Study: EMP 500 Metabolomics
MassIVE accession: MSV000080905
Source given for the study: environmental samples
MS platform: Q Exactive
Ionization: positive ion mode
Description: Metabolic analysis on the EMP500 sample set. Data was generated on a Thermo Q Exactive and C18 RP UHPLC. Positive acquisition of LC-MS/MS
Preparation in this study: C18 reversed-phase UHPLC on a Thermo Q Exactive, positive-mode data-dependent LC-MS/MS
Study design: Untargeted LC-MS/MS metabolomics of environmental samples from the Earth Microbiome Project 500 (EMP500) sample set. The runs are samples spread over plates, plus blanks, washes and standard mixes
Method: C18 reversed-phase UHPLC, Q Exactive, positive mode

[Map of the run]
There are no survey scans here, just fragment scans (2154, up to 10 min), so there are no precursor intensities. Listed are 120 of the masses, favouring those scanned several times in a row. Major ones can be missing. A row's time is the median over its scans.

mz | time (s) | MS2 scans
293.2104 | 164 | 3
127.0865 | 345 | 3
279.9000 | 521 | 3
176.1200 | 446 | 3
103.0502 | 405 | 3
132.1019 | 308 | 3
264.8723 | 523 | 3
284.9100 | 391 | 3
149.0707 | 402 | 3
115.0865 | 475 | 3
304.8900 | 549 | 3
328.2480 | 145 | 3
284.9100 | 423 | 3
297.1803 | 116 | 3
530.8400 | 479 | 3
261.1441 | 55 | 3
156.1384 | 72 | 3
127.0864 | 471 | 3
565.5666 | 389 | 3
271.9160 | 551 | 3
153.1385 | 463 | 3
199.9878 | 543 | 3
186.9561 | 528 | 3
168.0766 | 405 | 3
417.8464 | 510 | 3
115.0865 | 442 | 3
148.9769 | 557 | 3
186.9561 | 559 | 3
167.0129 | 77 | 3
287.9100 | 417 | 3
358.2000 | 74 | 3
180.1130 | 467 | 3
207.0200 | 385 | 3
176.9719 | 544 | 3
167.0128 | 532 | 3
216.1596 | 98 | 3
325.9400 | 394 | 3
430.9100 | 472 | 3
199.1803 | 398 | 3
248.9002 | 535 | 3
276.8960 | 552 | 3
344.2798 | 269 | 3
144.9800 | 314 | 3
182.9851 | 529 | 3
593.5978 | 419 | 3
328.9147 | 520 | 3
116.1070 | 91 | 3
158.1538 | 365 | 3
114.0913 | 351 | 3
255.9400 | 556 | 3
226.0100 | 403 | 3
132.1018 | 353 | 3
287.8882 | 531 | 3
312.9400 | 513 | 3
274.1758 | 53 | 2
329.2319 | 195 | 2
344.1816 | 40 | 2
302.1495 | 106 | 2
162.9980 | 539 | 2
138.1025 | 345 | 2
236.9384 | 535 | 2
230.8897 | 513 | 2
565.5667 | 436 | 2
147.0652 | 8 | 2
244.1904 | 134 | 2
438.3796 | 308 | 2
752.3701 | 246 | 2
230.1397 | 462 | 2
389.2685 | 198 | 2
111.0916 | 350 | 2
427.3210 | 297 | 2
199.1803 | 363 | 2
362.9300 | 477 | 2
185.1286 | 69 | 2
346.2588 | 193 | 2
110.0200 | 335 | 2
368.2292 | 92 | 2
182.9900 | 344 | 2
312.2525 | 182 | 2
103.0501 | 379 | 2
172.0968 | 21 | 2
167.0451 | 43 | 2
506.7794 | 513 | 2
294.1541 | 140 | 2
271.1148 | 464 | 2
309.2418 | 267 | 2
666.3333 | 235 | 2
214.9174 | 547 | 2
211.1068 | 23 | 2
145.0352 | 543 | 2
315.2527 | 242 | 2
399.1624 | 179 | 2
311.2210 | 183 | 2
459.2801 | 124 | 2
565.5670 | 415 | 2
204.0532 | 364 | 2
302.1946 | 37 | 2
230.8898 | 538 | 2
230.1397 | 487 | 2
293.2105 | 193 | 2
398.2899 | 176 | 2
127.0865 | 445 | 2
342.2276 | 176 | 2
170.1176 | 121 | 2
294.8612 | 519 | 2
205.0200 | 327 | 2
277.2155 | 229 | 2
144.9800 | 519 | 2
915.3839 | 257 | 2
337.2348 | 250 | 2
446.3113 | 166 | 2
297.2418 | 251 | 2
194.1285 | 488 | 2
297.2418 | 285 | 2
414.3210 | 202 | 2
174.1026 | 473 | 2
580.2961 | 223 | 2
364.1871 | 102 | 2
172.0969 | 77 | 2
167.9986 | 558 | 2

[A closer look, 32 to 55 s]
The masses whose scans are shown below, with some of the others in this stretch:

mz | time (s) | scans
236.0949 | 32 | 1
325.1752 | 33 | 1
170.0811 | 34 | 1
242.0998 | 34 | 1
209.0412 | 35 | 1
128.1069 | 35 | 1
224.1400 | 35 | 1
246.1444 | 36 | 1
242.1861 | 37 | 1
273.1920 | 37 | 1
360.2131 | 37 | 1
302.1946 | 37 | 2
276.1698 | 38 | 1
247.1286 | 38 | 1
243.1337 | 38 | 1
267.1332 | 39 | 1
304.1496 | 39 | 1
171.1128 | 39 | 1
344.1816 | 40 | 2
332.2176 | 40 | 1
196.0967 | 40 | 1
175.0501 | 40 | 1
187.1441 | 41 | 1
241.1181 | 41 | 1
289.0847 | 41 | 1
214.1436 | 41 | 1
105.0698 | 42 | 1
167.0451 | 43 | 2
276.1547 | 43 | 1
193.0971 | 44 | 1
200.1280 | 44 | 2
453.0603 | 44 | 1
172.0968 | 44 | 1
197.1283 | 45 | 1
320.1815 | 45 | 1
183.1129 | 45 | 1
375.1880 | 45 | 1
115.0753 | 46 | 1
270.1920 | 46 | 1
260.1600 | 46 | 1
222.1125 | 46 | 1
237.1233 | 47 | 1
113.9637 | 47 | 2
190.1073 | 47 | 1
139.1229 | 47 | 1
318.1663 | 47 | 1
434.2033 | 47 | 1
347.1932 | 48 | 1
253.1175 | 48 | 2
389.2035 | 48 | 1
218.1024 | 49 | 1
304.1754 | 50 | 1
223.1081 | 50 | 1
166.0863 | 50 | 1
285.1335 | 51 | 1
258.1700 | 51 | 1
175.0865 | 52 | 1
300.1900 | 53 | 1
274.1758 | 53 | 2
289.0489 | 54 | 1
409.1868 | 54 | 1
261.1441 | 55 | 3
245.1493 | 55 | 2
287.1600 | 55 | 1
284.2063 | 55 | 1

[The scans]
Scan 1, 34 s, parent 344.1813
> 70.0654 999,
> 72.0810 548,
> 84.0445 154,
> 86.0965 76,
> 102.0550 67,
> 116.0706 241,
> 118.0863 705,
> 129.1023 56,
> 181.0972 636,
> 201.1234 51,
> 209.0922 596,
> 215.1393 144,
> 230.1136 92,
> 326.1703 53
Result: Fragment formulas: 209.0922 C10H13N2O3+, 181.0972 C9H13N2O2+, 118.0863 C5H12NO2+, 70.0654 C4H8N+. Likely formula C15H25N3O6 ([M+H]+, ion C15H26N3O6+). Confidence 0.97.
Possible structures for C15H25N3O6 [M+H]+ (probability):
- Glu-Pro-Val, CC(C)C(NC(=O)C1CCCN1C(=O)C(N)CCC(=O)O)C(=O)O: 25%
- Glu-Val-Pro, CC(C)C(NC(=O)C(N)CCC(=O)O)C(=O)N1CCCC1C(=O)O: 12%
- something else: 63%

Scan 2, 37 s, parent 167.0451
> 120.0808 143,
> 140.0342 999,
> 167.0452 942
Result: Likely formula C7H6N2O3 ([M+H]+, ion C7H7N2O3+). Confidence 0.98.
Possible structures for C7H6N2O3 [M+H]+ (probability):
- 6-carbamoylpyridine-2-carboxylic acid, NC(=O)c1cccc(C(=O)O)n1: 14%
- 2-carbamoylpyridine-4-carboxylic acid, NC(=O)c1cc(C(=O)O)ccn1: 5%
- something else: 81%

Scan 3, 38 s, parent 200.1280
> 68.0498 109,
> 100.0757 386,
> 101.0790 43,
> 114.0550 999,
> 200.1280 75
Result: Assigned ions: 114.0550 C5H8NO2+, 100.0757 C5H10NO+, 68.0498 C4H6N+. The ion is C10H18NO3+. Confidence 0.99.

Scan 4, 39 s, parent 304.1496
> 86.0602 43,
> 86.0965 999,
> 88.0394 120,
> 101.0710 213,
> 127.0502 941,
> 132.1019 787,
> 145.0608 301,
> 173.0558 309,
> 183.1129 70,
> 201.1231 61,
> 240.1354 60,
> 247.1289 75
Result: Fragments: 173.0558 C6H9N2O4+, 132.1019 C6H14NO2+, 127.0502 C5H7N2O2+, 86.0965 C5H12N+. Likely formula C12H21N3O6 ([M+H]+, ion C12H22N3O6+). Confidence 0.98.
Possible structures for C12H21N3O6 [M+H]+ (probability):
- Gly-Asp-Leu, CC(C)CC(NC(=O)C(CC(=O)O)NC(=O)CN)C(=O)O: 11%
- Gly-Asp-Ile, CCC(C)C(NC(=O)C(CC(=O)O)NC(=O)CN)C(=O)O: 11%
- something else: 78%

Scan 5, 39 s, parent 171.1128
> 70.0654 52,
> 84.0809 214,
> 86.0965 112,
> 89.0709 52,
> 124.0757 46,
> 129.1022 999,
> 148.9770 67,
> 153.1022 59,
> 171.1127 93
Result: Fragment formulas: 153.1022 C8H13N2O+, 129.1022 C6H13N2O+, 89.0709 C3H9N2O+, 86.0965 C5H12N+, 84.0809 C5H10N+, 70.0654 C4H8N+. The ion is C8H15N2O2+. Confidence 1.00.

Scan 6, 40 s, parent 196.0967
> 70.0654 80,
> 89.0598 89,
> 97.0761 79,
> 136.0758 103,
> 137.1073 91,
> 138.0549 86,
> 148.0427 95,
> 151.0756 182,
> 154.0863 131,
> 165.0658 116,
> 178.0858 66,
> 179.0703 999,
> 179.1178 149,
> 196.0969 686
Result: Peaks explained: 179.0703 C10H11O3+, 154.0863 C8H12NO2+, 151.0756 C9H11O2+. The ion is C10H14NO3+. Confidence 1.00.

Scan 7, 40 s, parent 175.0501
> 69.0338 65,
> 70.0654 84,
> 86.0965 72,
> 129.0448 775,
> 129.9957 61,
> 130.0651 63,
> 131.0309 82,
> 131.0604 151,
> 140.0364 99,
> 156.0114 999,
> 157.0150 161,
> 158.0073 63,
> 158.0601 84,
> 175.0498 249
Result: Mass differences fit CO2 to 131.0604, CH2O2 to 129.0448. Assigned product ions: 131.0604 C8H7N2+, 129.0448 C8H5N2+. Likely formula C9H6N2O2 ([M+H]+, ion C9H7N2O2+).

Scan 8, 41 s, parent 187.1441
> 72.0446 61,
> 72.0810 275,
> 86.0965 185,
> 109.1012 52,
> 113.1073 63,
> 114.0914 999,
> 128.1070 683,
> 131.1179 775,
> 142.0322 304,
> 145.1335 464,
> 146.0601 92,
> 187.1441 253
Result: Fragment formulas: 131.1179 C6H15N2O+, 114.0914 C6H12NO+. The ion is C9H19N2O2+. Possibly formed in the source. Confidence 1.00.

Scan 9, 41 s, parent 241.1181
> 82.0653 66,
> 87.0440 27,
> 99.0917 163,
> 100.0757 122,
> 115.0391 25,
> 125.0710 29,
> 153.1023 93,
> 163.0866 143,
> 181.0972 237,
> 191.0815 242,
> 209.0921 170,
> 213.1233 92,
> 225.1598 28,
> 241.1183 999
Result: Assigned ions: 209.0921 C10H13N2O3+, 191.0815 C10H11N2O2+, 181.0972 C9H13N2O2+, 99.0917 C5H11N2+. The ion is C11H17N2O4+. Confidence 0.99.

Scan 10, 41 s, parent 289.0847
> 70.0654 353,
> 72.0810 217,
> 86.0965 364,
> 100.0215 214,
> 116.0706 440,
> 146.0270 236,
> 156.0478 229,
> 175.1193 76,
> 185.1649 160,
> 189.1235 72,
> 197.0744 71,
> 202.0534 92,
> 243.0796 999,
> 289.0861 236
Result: Peaks explained: 243.0796 C10H15N2O3S+, 116.0706 C5H10NO2+, 86.0965 C5H12N+. Likely formula C11H16N2O5S ([M+H]+, ion C11H17N2O5S+). Confidence 0.93.
Possible structures for C11H16N2O5S [M+H]+ (probability):
- O=C(O)C1CSCC(C(=O)N2CCCC2C(=O)O)N1 (in silico): 12%
- something else: 88%

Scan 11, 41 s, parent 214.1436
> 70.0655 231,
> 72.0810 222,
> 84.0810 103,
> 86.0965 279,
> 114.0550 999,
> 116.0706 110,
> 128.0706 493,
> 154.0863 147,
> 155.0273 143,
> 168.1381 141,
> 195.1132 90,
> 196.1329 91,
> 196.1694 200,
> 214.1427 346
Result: Assigned ions: 128.0706 C6H10NO2+, 114.0550 C5H8NO2+, 86.0965 C5H12N+, 70.0655 C4H8N+. Likely formula C11H19NO3 ([M+H]+, ion C11H20NO3+). Confidence 0.92.

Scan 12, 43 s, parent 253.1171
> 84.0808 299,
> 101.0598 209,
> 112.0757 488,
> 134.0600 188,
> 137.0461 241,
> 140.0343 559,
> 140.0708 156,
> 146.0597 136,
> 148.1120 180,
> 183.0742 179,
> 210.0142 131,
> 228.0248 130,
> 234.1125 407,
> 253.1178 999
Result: Likely Ser-phe, NC(CO)C(=O)NC(Cc1ccccc1)C(=O)O or a close isomer (C12H16N2O4, [M+H]+). Confidence 0.77. Likely class: Carboxylic acids and derivatives. This scan alone may not settle the call.

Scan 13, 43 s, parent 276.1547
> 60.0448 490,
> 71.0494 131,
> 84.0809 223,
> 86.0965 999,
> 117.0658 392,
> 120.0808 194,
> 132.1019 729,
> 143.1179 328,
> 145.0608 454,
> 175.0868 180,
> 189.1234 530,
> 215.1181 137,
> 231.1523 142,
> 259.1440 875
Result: Peaks explained: 189.1234 C8H17N2O3+, 145.0608 C5H9N2O3+, 132.1019 C6H14NO2+, 117.0658 C4H9N2O2+, 86.0965 C5H12N+, 60.0448 C2H6NO+. Likely formula C11H21N3O5 ([M+H]+, ion C11H22N3O5+). Confidence 0.93.
Possible structures for C11H21N3O5 [M+H]+ (probability):
- Ser-Gly-Leu, CC(C)CC(NC(=O)CNC(=O)C(N)CO)C(=O)O: 28%
- Ser-Gly-Ile, CCC(C)C(NC(=O)CNC(=O)C(N)CO)C(=O)O: 9%
- something else: 63%

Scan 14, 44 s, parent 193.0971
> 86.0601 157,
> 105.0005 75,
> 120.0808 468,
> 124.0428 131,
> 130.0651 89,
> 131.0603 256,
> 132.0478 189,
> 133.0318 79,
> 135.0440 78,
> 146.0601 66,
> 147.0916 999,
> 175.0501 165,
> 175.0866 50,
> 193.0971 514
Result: Assigned product ions: 147.0916 C9H11N2+, 131.0603 C8H7N2+, 120.0808 C8H10N+, 86.0601 C4H8NO+. The ion is C10H13N2O2+. Confidence 0.94.

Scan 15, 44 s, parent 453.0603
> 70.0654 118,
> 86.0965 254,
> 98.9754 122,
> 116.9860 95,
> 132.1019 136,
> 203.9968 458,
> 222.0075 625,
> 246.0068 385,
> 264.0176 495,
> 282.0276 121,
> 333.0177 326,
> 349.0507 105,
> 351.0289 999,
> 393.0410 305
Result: Mass differences fit C2H4O2 to 393.0410. Fragments with one fitting formula: 132.1019 C6H14NO2+, 86.0965 C5H12N+, 70.0654 C4H8N+. Commonly read as 86.0965 (leucine or isoleucine immonium), though other structures fit. Ranked ion formulas (unconfirmed): C18H17N2O10S+ 0.19. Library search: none.

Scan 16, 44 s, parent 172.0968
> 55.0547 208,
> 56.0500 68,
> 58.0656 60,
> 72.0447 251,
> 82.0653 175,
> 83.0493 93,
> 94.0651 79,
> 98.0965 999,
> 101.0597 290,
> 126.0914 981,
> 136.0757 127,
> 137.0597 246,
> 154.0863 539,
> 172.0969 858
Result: Peaks explained: 126.0914 C7H12NO+, 98.0965 C6H12N+. The ion is C8H14NO3+. Confidence 0.99.

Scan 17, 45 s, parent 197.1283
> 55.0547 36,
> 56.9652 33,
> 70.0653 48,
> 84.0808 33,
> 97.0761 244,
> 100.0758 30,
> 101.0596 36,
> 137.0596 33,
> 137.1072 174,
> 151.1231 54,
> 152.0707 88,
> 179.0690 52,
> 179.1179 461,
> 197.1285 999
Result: Peaks explained: 179.1179 C10H15N2O+, 152.0707 C8H10NO2+, 151.1231 C9H15N2+, 137.1072 C8H13N2+, 97.0761 C5H9N2+, 70.0653 C4H8N+. The ion is C10H17N2O2+. Confidence 1.00.

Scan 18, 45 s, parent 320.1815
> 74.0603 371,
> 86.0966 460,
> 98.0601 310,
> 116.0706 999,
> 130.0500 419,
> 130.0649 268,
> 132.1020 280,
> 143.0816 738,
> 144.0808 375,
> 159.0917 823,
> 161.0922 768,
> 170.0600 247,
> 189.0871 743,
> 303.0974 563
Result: Peaks explained: 161.0922 C6H13N2O3+, 159.0917 C10H11N2+, 116.0706 C5H10NO2+. Likely formula C13H25N3O6 ([M+H]+, ion C13H26N3O6+). Confidence 0.94.
Possible structures for C13H25N3O6 [M+H]+ (probability):
- Ser-Thr-Ile, CCC(C)C(NC(=O)C(NC(=O)C(N)CO)C(C)O)C(=O)O: 7%
- Ser-Thr-Leu, CC(C)CC(NC(=O)C(NC(=O)C(N)CO)C(C)O)C(=O)O: 5%
- something else: 88%

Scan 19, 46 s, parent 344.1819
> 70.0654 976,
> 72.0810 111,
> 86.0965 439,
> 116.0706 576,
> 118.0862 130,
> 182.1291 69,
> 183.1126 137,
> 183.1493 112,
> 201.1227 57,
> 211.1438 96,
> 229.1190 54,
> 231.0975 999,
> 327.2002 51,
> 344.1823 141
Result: Assigned product ions: 231.0975 C9H15N2O5+, 183.1126 C9H15N2O2+, 118.0862 C5H12NO2+, 116.0706 C5H10NO2+, 86.0965 C5H12N+, 70.0654 C4H8N+. Likely formula C15H25N3O6 ([M+H]+, ion C15H26N3O6+). Confidence 0.98.
Possible structures for C15H25N3O6 [M+H]+ (probability):
- Ile-Asp-Pro, CCC(C)C(N)C(=O)NC(CC(=O)O)C(=O)N1CCCC1C(=O)O: 49%
- Leu-Asp-Pro, CC(C)CC(N)C(=O)NC(CC(=O)O)C(=O)N1CCCC1C(=O)O: 11%
- something else: 40%

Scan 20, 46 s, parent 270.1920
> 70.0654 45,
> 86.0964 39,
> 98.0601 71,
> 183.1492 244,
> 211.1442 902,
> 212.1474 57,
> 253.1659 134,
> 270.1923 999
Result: Mass differences fit NH3 to 253.1659. Peaks explained: 211.1442 C11H19N2O2+, 183.1492 C10H19N2O+. Tentatively cyclo(L-Leu-Arg), CC(C)CC1NC(=O)C(CCCNC(=N)N)NC1=O or a related isomer (C12H23N5O2, [M+H]+). Confidence 0.51.
Possible structures for C12H23N5O2 [M+H]+ (probability):
- cyclo(L-Leu-Arg), CC(C)CC1NC(=O)C(CCCNC(=N)N)NC1=O: 36%
- CCC(C)C1NC(=O)C(CCCNC(=N)N)NC1=O (in silico): 8%
- something else: 56%

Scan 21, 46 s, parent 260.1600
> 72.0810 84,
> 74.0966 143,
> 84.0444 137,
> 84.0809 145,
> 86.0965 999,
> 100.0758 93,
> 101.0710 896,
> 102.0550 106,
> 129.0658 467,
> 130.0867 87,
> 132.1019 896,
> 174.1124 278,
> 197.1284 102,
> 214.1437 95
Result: Assigned ions: 101.0710 C4H9N2O+, 86.0965 C5H12N+. Likely formula C11H21N3O4 ([M+H]+, ion C11H22N3O4+). Confidence 0.95.

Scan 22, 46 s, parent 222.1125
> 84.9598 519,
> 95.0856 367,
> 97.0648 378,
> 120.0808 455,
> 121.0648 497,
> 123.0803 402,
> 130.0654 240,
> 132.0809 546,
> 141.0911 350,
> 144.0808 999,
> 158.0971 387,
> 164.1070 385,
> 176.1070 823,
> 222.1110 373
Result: Fragments: 176.1070 C11H14NO+, 144.0808 C10H10N+, 132.0809 C9H10N+, 123.0803 C8H11O+, 121.0648 C8H9O+, 120.0808 C8H10N+. Likely formula C12H15NO3 ([M+H]+, ion C12H16NO3+). Confidence 0.91.
Possible structures for C12H15NO3 [M+H]+ (probability):
- 2-(2-oxopropylamino)-3-phenylpropanoic acid, CC(=O)CNC(Cc1ccccc1)C(=O)O: 40%
- 3-phenyl-2-(propanoylamino)propanoic acid, CCC(=O)NC(Cc1ccccc1)C(=O)O: 6%
- 2-(1-oxopropan-2-ylamino)-3-phenylpropanoic acid, CC(C=O)NC(Cc1ccccc1)C(=O)O: 4%
- something else: 50%

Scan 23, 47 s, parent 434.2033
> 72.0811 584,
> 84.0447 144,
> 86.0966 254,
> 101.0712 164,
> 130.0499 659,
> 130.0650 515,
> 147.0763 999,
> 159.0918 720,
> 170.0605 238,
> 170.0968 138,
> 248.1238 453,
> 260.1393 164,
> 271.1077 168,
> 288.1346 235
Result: Fragments: 159.0918 C10H11N2+, 147.0763 C5H11N2O3+, 130.0499 C5H8NO3+. Likely CC(O)C(NC(=O)C(N)Cc1c[nH]c2ccccc12)C(=O)NC(CCC(N)=O)C(=O)O or a close isomer (C20H27N5O6, [M+H]+). Confidence 0.73.

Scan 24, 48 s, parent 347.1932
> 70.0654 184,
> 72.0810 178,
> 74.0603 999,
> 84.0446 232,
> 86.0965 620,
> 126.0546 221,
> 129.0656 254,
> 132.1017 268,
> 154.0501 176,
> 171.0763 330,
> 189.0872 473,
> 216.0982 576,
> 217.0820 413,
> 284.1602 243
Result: Assigned ions: 217.0820 C8H13N2O5+, 216.0982 C8H14N3O4+, 189.0872 C7H13N2O4+, 171.0763 C7H11N2O3+, 86.0965 C5H12N+, 74.0603 C3H8NO+. Likely formula C14H26N4O6 ([M+H]+, ion C14H27N4O6+). Confidence 0.83.

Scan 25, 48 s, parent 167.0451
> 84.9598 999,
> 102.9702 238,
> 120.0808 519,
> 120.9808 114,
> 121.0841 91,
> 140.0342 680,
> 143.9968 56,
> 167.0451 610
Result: Likely calcium adduct ion: CaCH11N4O3+. Confidence 0.51.

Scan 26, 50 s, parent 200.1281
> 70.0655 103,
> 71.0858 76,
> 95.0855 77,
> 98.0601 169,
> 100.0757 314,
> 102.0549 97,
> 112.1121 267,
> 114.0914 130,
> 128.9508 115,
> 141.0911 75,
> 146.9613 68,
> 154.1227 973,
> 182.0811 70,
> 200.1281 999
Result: Fragments: 154.1227 C9H16NO+, 112.1121 C7H14N+, 100.0757 C5H10NO+, 98.0601 C5H8NO+. The ion is C10H18NO3+. Confidence 0.99. Likely class: Carboxylic acids and derivatives.

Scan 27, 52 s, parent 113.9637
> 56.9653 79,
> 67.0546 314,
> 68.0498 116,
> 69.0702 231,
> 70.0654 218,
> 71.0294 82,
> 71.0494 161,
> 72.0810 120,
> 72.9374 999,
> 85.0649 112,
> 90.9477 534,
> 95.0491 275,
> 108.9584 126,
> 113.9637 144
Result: Likely iron adduct ion: FeC2H4NO+. Confidence 0.97.

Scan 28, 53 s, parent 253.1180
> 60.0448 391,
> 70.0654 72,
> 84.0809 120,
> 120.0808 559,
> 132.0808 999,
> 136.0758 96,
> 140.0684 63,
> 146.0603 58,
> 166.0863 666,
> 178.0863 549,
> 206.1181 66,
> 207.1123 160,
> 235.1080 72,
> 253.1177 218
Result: Mass differences fit CH2O2 to 207.1123, C2H5NO2 to 178.0863. Peaks explained: 166.0863 C9H12NO2+, 132.0808 C9H10N+, 120.0808 C8H10N+. Likely Ser-phe, NC(CO)C(=O)NC(Cc1ccccc1)C(=O)O or a close isomer (C12H16N2O4, [M+H]+). Confidence 0.79.
Possible structures for C12H16N2O4 [M+H]+ (probability):
- Ser-phe, NC(CO)C(=O)NC(Cc1ccccc1)C(=O)O: 32%
- NC(CNC(Cc1ccccc1)C(=O)O)C(=O)O: 8%
- something else: 60%

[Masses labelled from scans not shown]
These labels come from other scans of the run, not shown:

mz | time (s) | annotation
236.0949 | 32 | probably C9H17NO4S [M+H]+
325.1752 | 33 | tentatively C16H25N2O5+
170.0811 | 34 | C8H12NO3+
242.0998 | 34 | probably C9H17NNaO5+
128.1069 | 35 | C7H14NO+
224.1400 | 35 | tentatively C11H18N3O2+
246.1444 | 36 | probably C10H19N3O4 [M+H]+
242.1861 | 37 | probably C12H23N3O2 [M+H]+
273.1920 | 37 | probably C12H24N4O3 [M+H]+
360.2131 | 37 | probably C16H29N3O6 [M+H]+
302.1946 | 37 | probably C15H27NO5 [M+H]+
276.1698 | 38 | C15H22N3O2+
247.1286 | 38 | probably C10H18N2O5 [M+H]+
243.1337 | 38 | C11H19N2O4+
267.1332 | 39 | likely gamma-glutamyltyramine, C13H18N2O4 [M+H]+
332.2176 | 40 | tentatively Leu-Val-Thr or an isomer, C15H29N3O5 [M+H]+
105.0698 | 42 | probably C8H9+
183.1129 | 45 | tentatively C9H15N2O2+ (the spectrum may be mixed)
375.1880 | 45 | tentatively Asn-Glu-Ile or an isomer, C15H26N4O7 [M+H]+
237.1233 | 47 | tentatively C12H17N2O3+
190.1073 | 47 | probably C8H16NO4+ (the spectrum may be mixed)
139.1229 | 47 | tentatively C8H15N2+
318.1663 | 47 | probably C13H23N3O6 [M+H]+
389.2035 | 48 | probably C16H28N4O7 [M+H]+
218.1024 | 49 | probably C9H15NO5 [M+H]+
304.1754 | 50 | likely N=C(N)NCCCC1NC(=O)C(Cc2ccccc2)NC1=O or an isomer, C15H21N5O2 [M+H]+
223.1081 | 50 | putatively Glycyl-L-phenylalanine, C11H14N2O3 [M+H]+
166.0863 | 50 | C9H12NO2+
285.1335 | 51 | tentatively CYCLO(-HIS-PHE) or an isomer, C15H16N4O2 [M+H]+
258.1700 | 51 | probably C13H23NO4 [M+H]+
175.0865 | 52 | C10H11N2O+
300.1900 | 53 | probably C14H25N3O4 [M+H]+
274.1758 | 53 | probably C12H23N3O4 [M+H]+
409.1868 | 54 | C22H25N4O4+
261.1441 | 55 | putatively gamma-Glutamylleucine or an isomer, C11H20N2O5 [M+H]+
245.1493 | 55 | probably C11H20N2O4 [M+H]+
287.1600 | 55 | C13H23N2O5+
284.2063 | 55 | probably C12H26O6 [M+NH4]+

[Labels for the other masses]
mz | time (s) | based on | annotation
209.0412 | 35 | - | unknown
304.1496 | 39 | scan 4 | probably C12H21N3O6 [M+H]+
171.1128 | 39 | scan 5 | C8H15N2O2+
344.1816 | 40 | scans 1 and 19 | probably C15H25N3O6 [M+H]+
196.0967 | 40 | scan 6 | C10H14NO3+
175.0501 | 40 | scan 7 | probably C9H6N2O2 [M+H]+
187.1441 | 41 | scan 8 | C9H19N2O2+
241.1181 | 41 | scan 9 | C11H17N2O4+
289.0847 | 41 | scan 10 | probably C11H16N2O5S [M+H]+
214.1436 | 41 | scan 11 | probably C11H19NO3 [M+H]+
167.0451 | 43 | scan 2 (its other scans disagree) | probably C7H6N2O3 [M+H]+
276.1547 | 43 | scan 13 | probably C11H21N3O5 [M+H]+
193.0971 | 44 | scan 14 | C10H13N2O2+
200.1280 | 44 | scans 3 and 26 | C10H18NO3+
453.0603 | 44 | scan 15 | unknown
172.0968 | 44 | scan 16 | C8H14NO3+
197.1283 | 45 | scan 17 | C10H17N2O2+
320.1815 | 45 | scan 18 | probably C13H25N3O6 [M+H]+
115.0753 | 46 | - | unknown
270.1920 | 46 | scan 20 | tentatively cyclo(L-Leu-Arg) or an isomer, C12H23N5O2 [M+H]+
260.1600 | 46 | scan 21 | probably C11H21N3O4 [M+H]+
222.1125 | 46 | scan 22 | probably C12H15NO3 [M+H]+
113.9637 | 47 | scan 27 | probably an iron adduct ion
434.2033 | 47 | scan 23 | likely CC(O)C(NC(=O)C(N)Cc1c[nH]c2ccccc12)C(=O)NC(CCC(N)=O)C(=O)O or an isomer, C20H27N5O6 [M+H]+
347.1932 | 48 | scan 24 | probably C14H26N4O6 [M+H]+
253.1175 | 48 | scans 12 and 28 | likely Ser-phe or an isomer, C12H16N2O4 [M+H]+
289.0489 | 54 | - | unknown